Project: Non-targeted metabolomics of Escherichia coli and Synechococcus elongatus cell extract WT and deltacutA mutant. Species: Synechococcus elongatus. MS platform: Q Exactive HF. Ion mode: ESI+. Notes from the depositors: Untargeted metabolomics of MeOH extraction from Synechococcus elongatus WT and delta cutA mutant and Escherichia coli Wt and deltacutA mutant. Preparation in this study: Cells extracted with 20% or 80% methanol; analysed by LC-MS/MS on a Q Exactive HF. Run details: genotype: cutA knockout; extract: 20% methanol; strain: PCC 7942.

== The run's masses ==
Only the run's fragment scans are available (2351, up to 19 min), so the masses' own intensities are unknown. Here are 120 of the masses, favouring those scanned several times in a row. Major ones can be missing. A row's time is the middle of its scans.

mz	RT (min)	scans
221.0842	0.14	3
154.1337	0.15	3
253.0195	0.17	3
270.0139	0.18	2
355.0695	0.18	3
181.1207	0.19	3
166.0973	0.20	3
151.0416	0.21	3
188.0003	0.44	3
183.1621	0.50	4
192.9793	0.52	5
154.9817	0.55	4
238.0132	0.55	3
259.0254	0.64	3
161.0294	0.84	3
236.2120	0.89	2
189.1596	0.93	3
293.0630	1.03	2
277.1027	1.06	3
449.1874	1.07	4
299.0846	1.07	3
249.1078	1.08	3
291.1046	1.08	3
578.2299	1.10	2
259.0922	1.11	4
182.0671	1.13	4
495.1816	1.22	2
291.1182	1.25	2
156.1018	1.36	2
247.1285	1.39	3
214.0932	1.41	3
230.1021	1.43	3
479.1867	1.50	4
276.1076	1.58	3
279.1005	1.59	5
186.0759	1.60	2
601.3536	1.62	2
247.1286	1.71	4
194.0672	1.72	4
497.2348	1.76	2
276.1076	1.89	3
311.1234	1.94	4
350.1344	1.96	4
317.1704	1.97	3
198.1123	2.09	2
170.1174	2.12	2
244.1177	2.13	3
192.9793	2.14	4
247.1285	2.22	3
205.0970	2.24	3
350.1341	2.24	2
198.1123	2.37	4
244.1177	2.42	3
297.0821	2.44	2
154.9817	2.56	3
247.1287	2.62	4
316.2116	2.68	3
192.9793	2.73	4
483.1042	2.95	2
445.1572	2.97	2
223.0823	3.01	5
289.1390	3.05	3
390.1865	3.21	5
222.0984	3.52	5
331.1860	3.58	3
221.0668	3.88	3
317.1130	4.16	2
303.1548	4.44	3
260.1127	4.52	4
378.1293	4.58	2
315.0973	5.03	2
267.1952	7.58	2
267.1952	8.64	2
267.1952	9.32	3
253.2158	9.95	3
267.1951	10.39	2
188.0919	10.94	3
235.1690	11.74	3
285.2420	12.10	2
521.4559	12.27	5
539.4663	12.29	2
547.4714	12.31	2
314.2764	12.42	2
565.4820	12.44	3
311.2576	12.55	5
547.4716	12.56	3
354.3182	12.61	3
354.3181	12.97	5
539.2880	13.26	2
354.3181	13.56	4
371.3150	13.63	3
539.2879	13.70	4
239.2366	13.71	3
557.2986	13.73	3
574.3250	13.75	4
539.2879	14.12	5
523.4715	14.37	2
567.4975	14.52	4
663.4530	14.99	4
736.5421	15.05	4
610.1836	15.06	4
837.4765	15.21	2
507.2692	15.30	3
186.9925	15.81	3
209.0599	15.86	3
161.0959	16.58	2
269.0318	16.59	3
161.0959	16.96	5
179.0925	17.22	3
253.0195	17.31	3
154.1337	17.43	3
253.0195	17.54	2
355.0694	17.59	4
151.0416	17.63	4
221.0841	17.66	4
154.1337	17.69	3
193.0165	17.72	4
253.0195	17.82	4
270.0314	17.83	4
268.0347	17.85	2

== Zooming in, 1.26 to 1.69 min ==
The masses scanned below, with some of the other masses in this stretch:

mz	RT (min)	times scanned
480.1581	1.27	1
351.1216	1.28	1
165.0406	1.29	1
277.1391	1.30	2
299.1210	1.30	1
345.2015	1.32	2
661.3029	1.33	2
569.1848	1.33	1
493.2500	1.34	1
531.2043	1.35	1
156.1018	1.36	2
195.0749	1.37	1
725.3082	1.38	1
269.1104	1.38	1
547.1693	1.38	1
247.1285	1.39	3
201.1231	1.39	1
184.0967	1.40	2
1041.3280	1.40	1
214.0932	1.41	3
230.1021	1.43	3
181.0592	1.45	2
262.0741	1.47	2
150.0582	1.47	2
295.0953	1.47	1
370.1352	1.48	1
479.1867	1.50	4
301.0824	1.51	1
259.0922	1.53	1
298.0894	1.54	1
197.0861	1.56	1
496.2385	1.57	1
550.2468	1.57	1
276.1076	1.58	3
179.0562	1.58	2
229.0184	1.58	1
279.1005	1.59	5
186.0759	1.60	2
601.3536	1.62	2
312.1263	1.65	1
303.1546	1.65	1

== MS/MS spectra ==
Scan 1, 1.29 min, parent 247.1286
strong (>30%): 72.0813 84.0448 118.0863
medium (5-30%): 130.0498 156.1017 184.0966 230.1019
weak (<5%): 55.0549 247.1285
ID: Composition C10H19N2O5+; not identified further. Class: Carboxylic acids and derivatives.
Fragment ions:
- 72.0813 = C4H10N+
- 84.0448 = C4H6NO+
- 118.0863 = C5H12NO2+
- 130.0498 = C5H8NO3+
- 156.1017 = C8H14NO2+ loss of C2H5NO3
- 184.0966 = C9H14NO3+ loss of CH5NO2
- 230.1019 = C10H16NO5+ loss of NH3
- 247.1285 = C10H19N2O5+ precursor

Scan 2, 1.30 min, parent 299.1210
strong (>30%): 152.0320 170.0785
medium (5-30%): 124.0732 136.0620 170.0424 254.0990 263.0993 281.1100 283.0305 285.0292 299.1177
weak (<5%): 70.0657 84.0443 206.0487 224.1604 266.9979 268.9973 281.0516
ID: Likely formula C11H20N2O6 ([M+Na]+, ion C11H20N2NaO6+). Class: Carboxylic acids and derivatives.
Fragment ions:
- 70.0657 = C4H8N+
- 124.0732 = C5H11NNaO+
- 152.0320 = C5H7NNaO3+
- 170.0424 = C5H9NNaO4+
- 170.0785 = C6H13NNaO3+
- 281.1100 = C11H18N2NaO5+ loss of H2O

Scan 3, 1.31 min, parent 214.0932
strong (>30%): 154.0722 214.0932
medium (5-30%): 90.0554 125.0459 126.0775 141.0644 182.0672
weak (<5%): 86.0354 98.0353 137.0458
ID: Likely formula C7H11N5O3 ([M+H]+, ion C7H12N5O3+). Class: Carboxylic acids and derivatives.
Ranked candidates for C7H11N5O3 [M+H]+:
- COC(=O)CNc1nc(N)[nH]c(=O)c1N (in silico) (0.18)
- not listed (0.82)
Fragment ions:
- 90.0554 = C3H8NO2+
- 125.0459 = C4H5N4O+ loss of C3H7NO2
- 137.0458 = C5H5N4O+ loss of C2H7NO2
- 154.0722 = C5H8N5O+ loss of C2H4O2
- 182.0672 = C6H8N5O2+ loss of CH4O
- 214.0932 = C7H12N5O3+ precursor

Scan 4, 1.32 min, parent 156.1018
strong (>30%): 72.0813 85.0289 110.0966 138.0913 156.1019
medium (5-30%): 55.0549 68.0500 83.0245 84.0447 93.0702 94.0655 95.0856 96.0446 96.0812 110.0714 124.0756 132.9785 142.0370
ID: Composition C8H14NO2+; not identified further.
Fragment ions:
- 55.0549 = C4H7+
- 68.0500 = C4H6N+ loss of C4H8O2
- 72.0813 = C4H10N+ loss of C4H4O2
- 84.0447 = C4H6NO+ loss of C4H8O
- 85.0289 = C4H5O2+ loss of C4H9N
- 93.0702 = C7H9+ loss of CH5NO2
- 94.0655 = C6H8N+ loss of C2H6O2
- 95.0856 = C7H11+ loss of CH3NO2
- 96.0446 = C5H6NO+ loss of C3H8O
- 96.0812 = C6H10N+ loss of C2H4O2
- 110.0966 = C7H12N+ loss of CH2O2
- 124.0756 = C7H10NO+ loss of CH4O
- 138.0913 = C8H12NO+ loss of H2O
- 156.1019 = C8H14NO2+ precursor

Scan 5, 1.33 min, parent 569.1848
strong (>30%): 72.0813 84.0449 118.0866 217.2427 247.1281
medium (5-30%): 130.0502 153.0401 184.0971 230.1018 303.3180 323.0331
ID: Formula C26H23F3N8O4 ([M+H]+), rings plus double bonds: 18. No structure assigned.
Fragment ions:
- 72.0813 = C4H10N+
- 84.0449 = C4H6NO+
- 118.0866 = C5H12NO2+
- 130.0502 = C5H8NO3+
- 153.0401 = C5H5N4O2+
- 184.0971 = C9H14NO3+

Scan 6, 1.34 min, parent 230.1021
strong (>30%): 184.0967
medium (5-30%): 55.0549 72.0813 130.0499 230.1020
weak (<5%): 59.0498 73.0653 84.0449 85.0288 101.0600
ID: Composition C10H16NO5+; not identified further. Class: Carboxylic acids and derivatives.
Fragment ions:
- 55.0549 = C4H7+
- 72.0813 = C4H10N+
- 130.0499 = C5H8NO3+
- 184.0967 = C9H14NO3+ loss of CH2O2
- 230.1020 = C10H16NO5+ precursor

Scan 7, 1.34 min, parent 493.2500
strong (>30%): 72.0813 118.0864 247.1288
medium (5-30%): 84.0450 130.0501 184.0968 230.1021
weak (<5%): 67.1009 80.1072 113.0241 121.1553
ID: Composition C20H37N4O10+; not identified further. Class: Carboxylic acids and derivatives.
Fragment ions:
- 72.0813 = C4H10N+
- 84.0450 = C4H6NO+
- 118.0864 = C5H12NO2+
- 130.0501 = C5H8NO3+
- 184.0968 = C9H14NO3+
- 230.1021 = C10H16NO5+
- 247.1288 = C10H19N2O5+

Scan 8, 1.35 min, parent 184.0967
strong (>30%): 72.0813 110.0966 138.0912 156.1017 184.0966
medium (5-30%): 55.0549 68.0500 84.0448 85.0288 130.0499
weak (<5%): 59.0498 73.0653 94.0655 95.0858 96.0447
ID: Composition C9H14NO3+; not identified further. Class: Carboxylic acids and derivatives. May be an in-source fragment.
Fragment ions:
- 55.0549 = C4H7+
- 68.0500 = C4H6N+
- 72.0813 = C4H10N+
- 84.0448 = C4H6NO+
- 85.0288 = C4H5O2+ loss of C5H9NO
- 94.0655 = C6H8N+ loss of C3H6O3
- 110.0966 = C7H12N+ loss of C2H2O3
- 130.0499 = C5H8NO3+ loss of C4H6
- 138.0912 = C8H12NO+ loss of CH2O2
- 156.1017 = C8H14NO2+ loss of CO
- 184.0966 = C9H14NO3+ precursor

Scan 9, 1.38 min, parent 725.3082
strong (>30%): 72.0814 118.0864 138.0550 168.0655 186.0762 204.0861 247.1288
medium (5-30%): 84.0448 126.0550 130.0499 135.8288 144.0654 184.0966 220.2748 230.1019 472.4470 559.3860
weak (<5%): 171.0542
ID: Likely formula C29H48N4O17 ([M+H]+, ion C29H49N4O17+).
Ranked candidates for C29H48N4O17 [M+H]+:
- CC(=O)NC1C(OC2C(CO)OC(O)C(NC(C)=O)C2OC(C)C(=O)NC(CCC(=O)NC(C(=O)O)C(C)C)C(=O)O)OC(CO)C(O)C1O (in silico) (0.17)
- not listed (0.83)
Fragment ions:
- 72.0814 = C4H10N+
- 84.0448 = C4H6NO+
- 118.0864 = C5H12NO2+
- 126.0550 = C6H8NO2+
- 130.0499 = C5H8NO3+
- 138.0550 = C7H8NO2+
- 144.0654 = C6H10NO3+
- 168.0655 = C8H10NO3+
- 184.0966 = C9H14NO3+
- 186.0762 = C8H12NO4+
- 204.0861 = C8H14NO5+
- 230.1019 = C10H16NO5+
- 247.1288 = C10H19N2O5+

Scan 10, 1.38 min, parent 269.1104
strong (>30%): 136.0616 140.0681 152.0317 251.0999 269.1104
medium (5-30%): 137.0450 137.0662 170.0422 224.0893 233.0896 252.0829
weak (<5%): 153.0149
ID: Likely formula C10H18N2O5 ([M+Na]+, ion C10H18N2NaO5+). Class: Carboxylic acids and derivatives.
Ranked candidates for C10H18N2O5 [M+Na]+:
- gamma-glutamylvaline, CC(C)C(NC(=O)CCC(N)C(=O)O)C(=O)O (0.09)
- CC(C)C(N)C(=O)OC(=O)CCC(N)C(=O)O (0.07)
- not listed (0.84)
Fragment ions:
- 137.0450 = C4H9O5+
- 140.0681 = C5H11NNaO2+
- 152.0317 = C5H7NNaO3+
- 170.0422 = C5H9NNaO4+ loss of C5H9NO
- 224.0893 = C9H15NNaO4+ loss of CH3NO
- 251.0999 = C10H16N2NaO4+ loss of H2O
- 269.1104 = C10H18N2NaO5+ precursor

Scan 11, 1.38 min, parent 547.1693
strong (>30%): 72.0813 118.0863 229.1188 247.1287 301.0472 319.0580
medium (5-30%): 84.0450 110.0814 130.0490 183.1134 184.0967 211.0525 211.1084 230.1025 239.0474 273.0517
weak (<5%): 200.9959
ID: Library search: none. No formula scored well. Small ions: 118.0863 C5H12NO2+, 72.0813 C4H10N+.

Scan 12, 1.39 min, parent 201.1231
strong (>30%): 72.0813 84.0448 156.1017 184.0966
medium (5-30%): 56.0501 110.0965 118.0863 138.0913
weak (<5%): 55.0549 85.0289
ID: Tentatively 2-(4-aminobut-2-enoylamino)-3-methylbutanoic acid, CC(C)C(NC(=O)C=CCN)C(=O)O (C9H16N2O3, [M+H]+). Class: Carboxylic acids and derivatives.
Ranked candidates for C9H16N2O3 [M+H]+:
- 2-(4-aminobut-2-enoylamino)-3-methylbutanoic acid, CC(C)C(NC(=O)C=CCN)C(=O)O (0.55)
- CC=C(N)C(=O)NC(C(=O)O)C(C)C (in silico) (0.06)
- not listed (0.39)
Fragment ions:
- 55.0549 = C4H7+
- 56.0501 = C3H6N+
- 72.0813 = C4H10N+
- 84.0448 = C4H6NO+
- 110.0965 = C7H12N+ loss of C2H5NO3
- 118.0863 = C5H12NO2+ loss of C4H5NO
- 138.0913 = C8H12NO+ loss of CH5NO2
- 156.1017 = C8H14NO2+ loss of CH3NO
- 184.0966 = C9H14NO3+ loss of NH3

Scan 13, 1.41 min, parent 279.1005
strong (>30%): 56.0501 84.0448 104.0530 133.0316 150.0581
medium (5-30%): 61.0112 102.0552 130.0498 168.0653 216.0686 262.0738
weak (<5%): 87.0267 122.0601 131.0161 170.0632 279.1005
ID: [M+H]+, C10H18N2O5S, O=C(O)C(CCSC)N=C(O)CCC(N)C(=O)O, gamma-Glutamylmethionine [level 2]. (Organic acids and derivatives / Carboxylic acids and derivatives).
Fragment ions:
- 56.0501 = C3H6N+
- 61.0112 = C2H5S+
- 84.0448 = C4H6NO+
- 87.0267 = C4H7S+
- 102.0552 = C4H8NO2+ from *CCC(N)C(=O)O
- 104.0530 = C4H10NS+
- 122.0601 = C7H8NO+
- 130.0498 = C5H8NO3+
- 131.0161 = C5H7O2S+
- 133.0316 = C5H9O2S+ from *C(CCSC)C(=O)O
- 150.0581 = C5H12NO2S+
- 168.0653 = C8H10NO3+
- 170.0632 = C8H12NOS+
- 216.0686 = C9H14NO3S+ loss of CH5NO2
- 262.0738 = C10H16NO5S+ loss of NH3
- 279.1005 = C10H19N2O5S+ precursor

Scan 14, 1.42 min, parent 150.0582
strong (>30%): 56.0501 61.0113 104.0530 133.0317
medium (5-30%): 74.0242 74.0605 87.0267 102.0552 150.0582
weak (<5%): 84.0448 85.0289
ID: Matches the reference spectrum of Methionine. Formula C5H11NO2S, ion [M+H]+, structure CSCCC(N)C(=O)O. A positional isomer or stereoisomer could give the same spectrum. Class: Organic acids and derivatives / Carboxylic acids and derivatives.
Fragment ions:
- 56.0501 = C3H6N+ loss of C2H6O2S
- 61.0113 = C2H5S+ loss of C3H7NO2
- 74.0242 = C2H4NO2+ loss of C3H8S
- 74.0605 = C3H8NO+ loss of C2H4OS
- 84.0448 = C4H6NO+
- 85.0289 = C4H5O2+
- 87.0267 = C4H7S+ loss of CH5NO2
- 102.0552 = C4H8NO2+ loss of CH4S
- 104.0530 = C4H10NS+ loss of CH2O2
- 133.0317 = C5H9O2S+ loss of NH3
- 150.0582 = C5H12NO2S+ precursor

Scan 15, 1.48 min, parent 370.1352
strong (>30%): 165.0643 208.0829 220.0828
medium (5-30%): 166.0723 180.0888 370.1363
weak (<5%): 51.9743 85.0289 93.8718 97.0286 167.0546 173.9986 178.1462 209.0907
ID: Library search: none. Candidate ion formulas, none certain: C14H20N5O7+ 0.76; C14H28NO6S2+ 0.09. If right, neutral C14H19N5O7, [M+H]+. Assuming C14H20N5O7+: assigned product ions: 220.0828 C9H10N5O2+, 208.0829 C8H10N5O2+, 180.0888 C7H10N5O+, 166.0723 C6H8N5O+. Mass differences fit C6H10O5 to 208.0829.

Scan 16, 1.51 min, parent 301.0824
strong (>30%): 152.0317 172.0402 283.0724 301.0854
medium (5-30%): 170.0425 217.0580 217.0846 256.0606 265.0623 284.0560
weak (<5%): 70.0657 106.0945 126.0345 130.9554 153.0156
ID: Comes out with scan 13, and together they fit one molecule, C10H18N2O5S, as [M+H]+ there and [M+Na]+ here. Tentatively gamma-Glutamylmethionine, CSCCC(NC(=O)CCC(N)C(=O)O)C(=O)O (C10H18N2O5S, [M+Na]+). Class: Carboxylic acids and derivatives.
Ranked candidates for C10H18N2O5S [M+Na]+:
- gamma-Glutamylmethionine, CSCCC(NC(=O)CCC(N)C(=O)O)C(=O)O (0.63)
- not listed (0.37)
Fragment ions:
- 152.0317 = C5H7NNaO3+
- 153.0156 = C5H6NaO4+
- 170.0425 = C5H9NNaO4+
- 172.0402 = C5H11NNaO2S+
- 283.0724 = C10H16N2NaO4S+ loss of H2O
- 284.0560 = C10H15NNaO5S+ loss of NH3
- 301.0854 = C10H18N2NaO5S+ precursor

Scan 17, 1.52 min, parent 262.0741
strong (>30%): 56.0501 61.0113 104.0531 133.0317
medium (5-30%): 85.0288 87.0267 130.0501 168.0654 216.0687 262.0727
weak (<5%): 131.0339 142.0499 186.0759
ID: Composition C10H16NO5S+; not identified further. Class: Carboxylic acids and derivatives.
Ranked candidates for C10H15NO5S [M+H]+:
- CSCCC(NC(=O)C1CCC(=O)O1)C(=O)O (in silico) (0.05)
- CSCCC(NC(=O)C1=COCCO1)C(=O)O (0.05)
- CSCCC(NC(=O)CCC(=O)C=O)C(=O)O (in silico) (0.04)
- not listed (0.86)
Fragment ions:
- 56.0501 = C3H6N+
- 61.0113 = C2H5S+
- 85.0288 = C4H5O2+
- 87.0267 = C4H7S+
- 104.0531 = C4H10NS+
- 130.0501 = C5H8NO3+
- 131.0339 = C5H7O4+
- 133.0317 = C5H9O2S+
- 168.0654 = C8H10NO3+ loss of C2H6O2S
- 216.0687 = C9H14NO3S+ loss of CH2O2
- 262.0727 = C10H16NO5S+ precursor

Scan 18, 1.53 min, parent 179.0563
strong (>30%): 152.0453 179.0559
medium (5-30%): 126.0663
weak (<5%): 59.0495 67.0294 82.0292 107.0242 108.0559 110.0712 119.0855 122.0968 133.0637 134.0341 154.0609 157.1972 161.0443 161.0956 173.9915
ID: Likely formula C7H6N4O2 ([M+H]+, ion C7H7N4O2+). Class: Pteridines and derivatives.
Ranked candidates for C7H6N4O2 [M+H]+:
- 6-methyl-1H-pteridine-2,4-dione, Cc1cnc2[nH]c(=O)[nH]c(=O)c2n1 (0.17)
- 7-methyl-1H-pteridine-2,4-dione, Cc1cnc2c(=O)[nH]c(=O)[nH]c2n1 (0.07)
- not listed (0.76)
Fragment ions:
- 67.0294 = C3H3N2+
- 108.0559 = C5H6N3+ loss of C2HNO2
- 134.0341 = C6H4N3O+ loss of CH3NO
- 152.0453 = C6H6N3O2+ loss of HCN
- 179.0559 = C7H7N4O2+ precursor

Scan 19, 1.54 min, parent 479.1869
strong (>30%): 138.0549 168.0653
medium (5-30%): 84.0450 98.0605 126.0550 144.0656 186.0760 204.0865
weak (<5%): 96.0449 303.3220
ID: Likely (NAG)(NAM)-None, CC(=O)NC1C(OC2C(CO)OC(O)C(NC(C)=O)C2OC(C)C(=O)O)OC(CO)C(O)C1O or a close isomer (C19H32N2O13, [M+H-H2O]+). Class: Organooxygen compounds.
Ranked candidates:
- (NAG)(NAM)-None, CC(=O)NC1C(OC2C(CO)OC(O)C(NC(C)=O)C2OC(C)C(=O)O)OC(CO)C(O)C1O as [M+H-H2O]+ (0.48)
- (NAG)(anNAM)-None, CC(=O)NC1C(OC2C3COC(O3)C(NC(C)=O)C2OC(C)C(=O)O)OC(CO)C(O)C1O as [M+H]+ (0.07)
- beta-MurNAc-(1->4)-GlcpNAc, CC(=O)NC1C(O)OC(CO)C(OC2OC(CO)C(O)C(OC(C)C(=O)O)C2NC(C)=O)C1O as [M+H-H2O]+ (0.07)
- CC(=O)NC1C(OC(=O)C(C)OC2C(O)C(CO)OC(O)C2NC(C)=O)OC(CO)C(O)C1O as [M+H-H2O]+ (0.03)
- not listed (0.35)
Fragment ions:
- 84.0450 = C4H6NO+
- 96.0449 = C5H6NO+
- 98.0605 = C5H8NO+
- 126.0550 = C6H8NO2+
- 138.0549 = C7H8NO2+
- 144.0656 = C6H10NO3+
- 168.0653 = C8H10NO3+
- 186.0760 = C8H12NO4+
- 204.0865 = C8H14NO5+

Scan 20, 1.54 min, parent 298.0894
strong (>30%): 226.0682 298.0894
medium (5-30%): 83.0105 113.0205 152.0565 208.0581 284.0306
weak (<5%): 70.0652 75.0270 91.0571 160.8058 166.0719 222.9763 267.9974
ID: Likely formula C11H17NO7 ([M+Na]+, ion C11H17NNaO7+).
Ranked candidates for C11H17NO7 [M+Na]+:
- CC(O)=NC1C2OCC(O2)C(O)C1OC(C)C(=O)O (0.48)
- CC(=O)NC1C2COC(O2)C(O)C1OC(C)C(=O)O (0.05)
- not listed (0.47)
Fragment ions:
- 70.0652 = C4H8N+
- 83.0105 = C2H4NaO2+
- 113.0205 = C3H6NaO3+
- 166.0719 = C5H12NO5+
- 208.0581 = C8H11NNaO4+ loss of C3H6O3
- 226.0682 = C8H13NNaO5+ loss of C3H4O2
- 298.0894 = C11H17NNaO7+ precursor

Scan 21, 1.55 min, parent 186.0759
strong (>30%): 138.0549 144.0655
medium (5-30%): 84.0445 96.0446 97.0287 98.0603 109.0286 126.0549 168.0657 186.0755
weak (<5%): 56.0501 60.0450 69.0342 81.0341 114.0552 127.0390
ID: Composition C8H12NO4+; not identified further. Class: Organooxygen compounds.
Fragment ions:
- 81.0341 = C5H5O+
- 84.0445 = C4H6NO+
- 96.0446 = C5H6NO+ loss of C3H6O3
- 97.0287 = C5H5O2+ loss of C3H7NO2
- 98.0603 = C5H8NO+ loss of C3H4O3
- 109.0286 = C6H5O2+ loss of C2H7NO2
- 126.0549 = C6H8NO2+ loss of C2H4O2
- 138.0549 = C7H8NO2+ loss of CH4O2
- 144.0655 = C6H10NO3+ loss of C2H2O
- 168.0657 = C8H10NO3+ loss of H2O
- 186.0755 = C8H12NO4+ precursor

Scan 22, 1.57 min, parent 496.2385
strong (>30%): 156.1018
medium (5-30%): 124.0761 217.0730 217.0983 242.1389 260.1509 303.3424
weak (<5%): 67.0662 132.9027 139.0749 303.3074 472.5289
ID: Ion formula probably C21H38NO12+. Class: Organooxygen compounds.
Fragment ions:
- 124.0761 = C7H10NO+
- 139.0749 = C8H11O2+
- 156.1018 = C8H14NO2+
- 217.0730 = C12H11NO3+•
- 242.1389 = C12H20NO4+

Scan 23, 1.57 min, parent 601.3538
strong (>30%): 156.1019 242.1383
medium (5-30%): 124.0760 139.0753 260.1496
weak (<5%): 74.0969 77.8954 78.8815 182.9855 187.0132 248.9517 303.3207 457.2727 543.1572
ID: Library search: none. Candidate ion formulas, none certain: C23H53F3N4O8P+ 0.78; C26H53N2O13+ 0.21. Assuming C23H53F3N4O8P+: fragments: 242.1383 C12H20NO4+, 156.1019 C8H14NO2+, 74.0969 C4H12N+.

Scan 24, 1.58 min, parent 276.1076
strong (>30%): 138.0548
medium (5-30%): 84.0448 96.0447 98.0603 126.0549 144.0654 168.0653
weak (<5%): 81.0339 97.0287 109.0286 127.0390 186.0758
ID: Appears at about the same time as scan 20, and the two masses fit one molecule, C11H17NO7, as [M+Na]+ there and [M+H]+ here. Going by this scan only: [M+H-H2O]+ of C11H19NO8, probably N-Acetylmuramic Acid, CC(=O)NC1C(O)OC(CO)C(O)C1OC(C)C(=O)O. Class: Organooxygen compounds.
Ranked candidates:
- N-Acetylmuramic Acid, CC(=O)NC1C(O)OC(CO)C(O)C1OC(C)C(=O)O as [M+H-H2O]+ (0.77)
- CC(O)=NC1C2OCC(O2)C(O)C1OC(C)C(=O)O as [M+H]+ (0.13)
- not listed (0.10)
Fragment ions:
- 84.0448 = C4H6NO+
- 96.0447 = C5H6NO+
- 98.0603 = C5H8NO+
- 126.0549 = C6H8NO2+
- 138.0548 = C7H8NO2+
- 144.0654 = C6H10NO3+
- 168.0653 = C8H10NO3+
- 186.0758 = C8H12NO4+ loss of C3H6O3

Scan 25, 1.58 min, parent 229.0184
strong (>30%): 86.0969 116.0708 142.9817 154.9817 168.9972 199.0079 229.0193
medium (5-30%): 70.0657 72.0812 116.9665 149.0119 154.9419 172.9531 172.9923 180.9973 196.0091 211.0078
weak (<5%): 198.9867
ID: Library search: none. No formula scored well. Mass differences fit H2O to 211.0078, CH2O to 199.0079, C2H4O2 to 168.9972.

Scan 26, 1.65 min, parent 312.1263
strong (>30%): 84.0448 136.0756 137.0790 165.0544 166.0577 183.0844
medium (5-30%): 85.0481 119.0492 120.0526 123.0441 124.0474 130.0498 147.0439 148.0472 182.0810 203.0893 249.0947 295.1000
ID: Tentatively Glutamyltyrosine, NC(CCC(=O)NC(Cc1ccc(O)cc1)C(=O)O)C(=O)O (C14H18N2O6, [M+H]+). What was isolated is the M+1 isotope of that ion.

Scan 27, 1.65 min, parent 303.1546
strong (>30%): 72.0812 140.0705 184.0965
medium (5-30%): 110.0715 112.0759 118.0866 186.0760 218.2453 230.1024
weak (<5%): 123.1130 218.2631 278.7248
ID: Likely formula C13H22N2O6 ([M+H]+, ion C13H23N2O6+). Class: Carboxylic acids and derivatives.
Fragment ions:
- 72.0812 = C4H10N+
- 112.0759 = C6H10NO+
- 118.0866 = C5H12NO2+
- 140.0705 = C7H10NO2+
- 184.0965 = C9H14NO3+
- 186.0760 = C8H12NO4+
- 230.1024 = C10H16NO5+ loss of C3H7NO

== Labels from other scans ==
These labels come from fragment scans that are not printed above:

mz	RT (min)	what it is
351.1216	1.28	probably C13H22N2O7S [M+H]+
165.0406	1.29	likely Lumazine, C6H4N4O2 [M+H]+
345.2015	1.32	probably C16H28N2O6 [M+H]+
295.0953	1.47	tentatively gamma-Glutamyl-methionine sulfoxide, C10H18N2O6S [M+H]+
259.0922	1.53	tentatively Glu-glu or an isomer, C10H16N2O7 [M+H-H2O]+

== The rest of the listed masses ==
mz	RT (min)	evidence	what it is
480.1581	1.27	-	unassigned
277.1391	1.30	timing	probably [M+H]+ of the molecule that gives 299.1210 (C11H20N2O6)
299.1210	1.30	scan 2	probably C11H20N2O6 [M+Na]+
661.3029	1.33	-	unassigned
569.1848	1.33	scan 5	probably C26H23F3N8O4 [M+H]+
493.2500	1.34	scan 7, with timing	probably [2M+H]+ of the molecule that gives 269.1104 (C10H18N2O5)
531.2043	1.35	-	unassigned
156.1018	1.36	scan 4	C8H14NO2+
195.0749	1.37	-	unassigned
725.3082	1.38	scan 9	probably C29H48N4O17 [M+H]+
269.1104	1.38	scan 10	probably C10H18N2O5 [M+Na]+
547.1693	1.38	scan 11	unassigned
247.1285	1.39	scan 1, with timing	probably [M+H]+ of the molecule that gives 269.1104 (C10H18N2O5)
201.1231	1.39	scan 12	tentatively 2-(4-aminobut-2-enoylamino)-3-methylbutanoic acid, C9H16N2O3 [M+H]+
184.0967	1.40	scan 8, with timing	probably [M+H-NH3]+ of the molecule that gives 201.1231 (C9H16N2O3)
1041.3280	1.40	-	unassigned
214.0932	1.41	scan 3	probably C7H11N5O3 [M+H]+
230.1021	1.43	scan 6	C10H16NO5+
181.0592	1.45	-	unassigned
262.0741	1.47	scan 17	C10H16NO5S+
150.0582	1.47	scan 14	putatively Methionine, C5H11NO2S [M+H]+
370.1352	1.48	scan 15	unassigned
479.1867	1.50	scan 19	likely (NAG)(NAM)-None or an isomer, C19H32N2O13 [M+H-H2O]+
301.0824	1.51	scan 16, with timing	probably [M+Na]+ of the molecule that gives 279.1005 (putatively gamma-Glutamylmethionine)
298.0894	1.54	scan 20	probably C11H17NO7 [M+Na]+
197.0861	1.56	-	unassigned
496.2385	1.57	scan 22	tentatively C21H38NO12+
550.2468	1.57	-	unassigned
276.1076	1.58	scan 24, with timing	likely N-Acetylmuramic Acid, C11H19NO8 [M+H-H2O]+, though it may just be [M+H]+ of the molecule that gives 298.0894 (C11H17NO7)
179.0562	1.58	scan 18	probably C7H6N4O2 [M+H]+
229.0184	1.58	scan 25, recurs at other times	unassigned (perhaps background, or a peak's tail)
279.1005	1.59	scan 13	putatively gamma-Glutamylmethionine, C10H18N2O5S [M+H]+
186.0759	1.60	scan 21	C8H12NO4+
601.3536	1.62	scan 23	unassigned
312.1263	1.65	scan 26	perhaps an isotope peak of C14H19N2O6+
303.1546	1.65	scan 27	probably C13H22N2O6 [M+H]+

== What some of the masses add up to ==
- At 1.30 min, 2 masses probably come from one molecule, C11H20N2O6: 299.1210 [M+Na]+ and 277.1391 [M+H]+.
- At 1.38 min, 3 masses probably come from one molecule, C10H18N2O5: 269.1104 [M+Na]+, 247.1285 [M+H]+ and 493.2500 [2M+H]+.
- At 1.39 min, 2 masses probably come from one molecule, tentatively 2-(4-aminobut-2-enoylamino)-3-methylbutanoic acid (C9H16N2O3): 201.1231 [M+H]+ and 184.0967 [M+H-NH3]+.
- At 1.59 min, 2 masses probably come from one molecule, putatively gamma-Glutamylmethionine (C10H18N2O5S): 279.1005 [M+H]+ and 301.0824 [M+Na]+.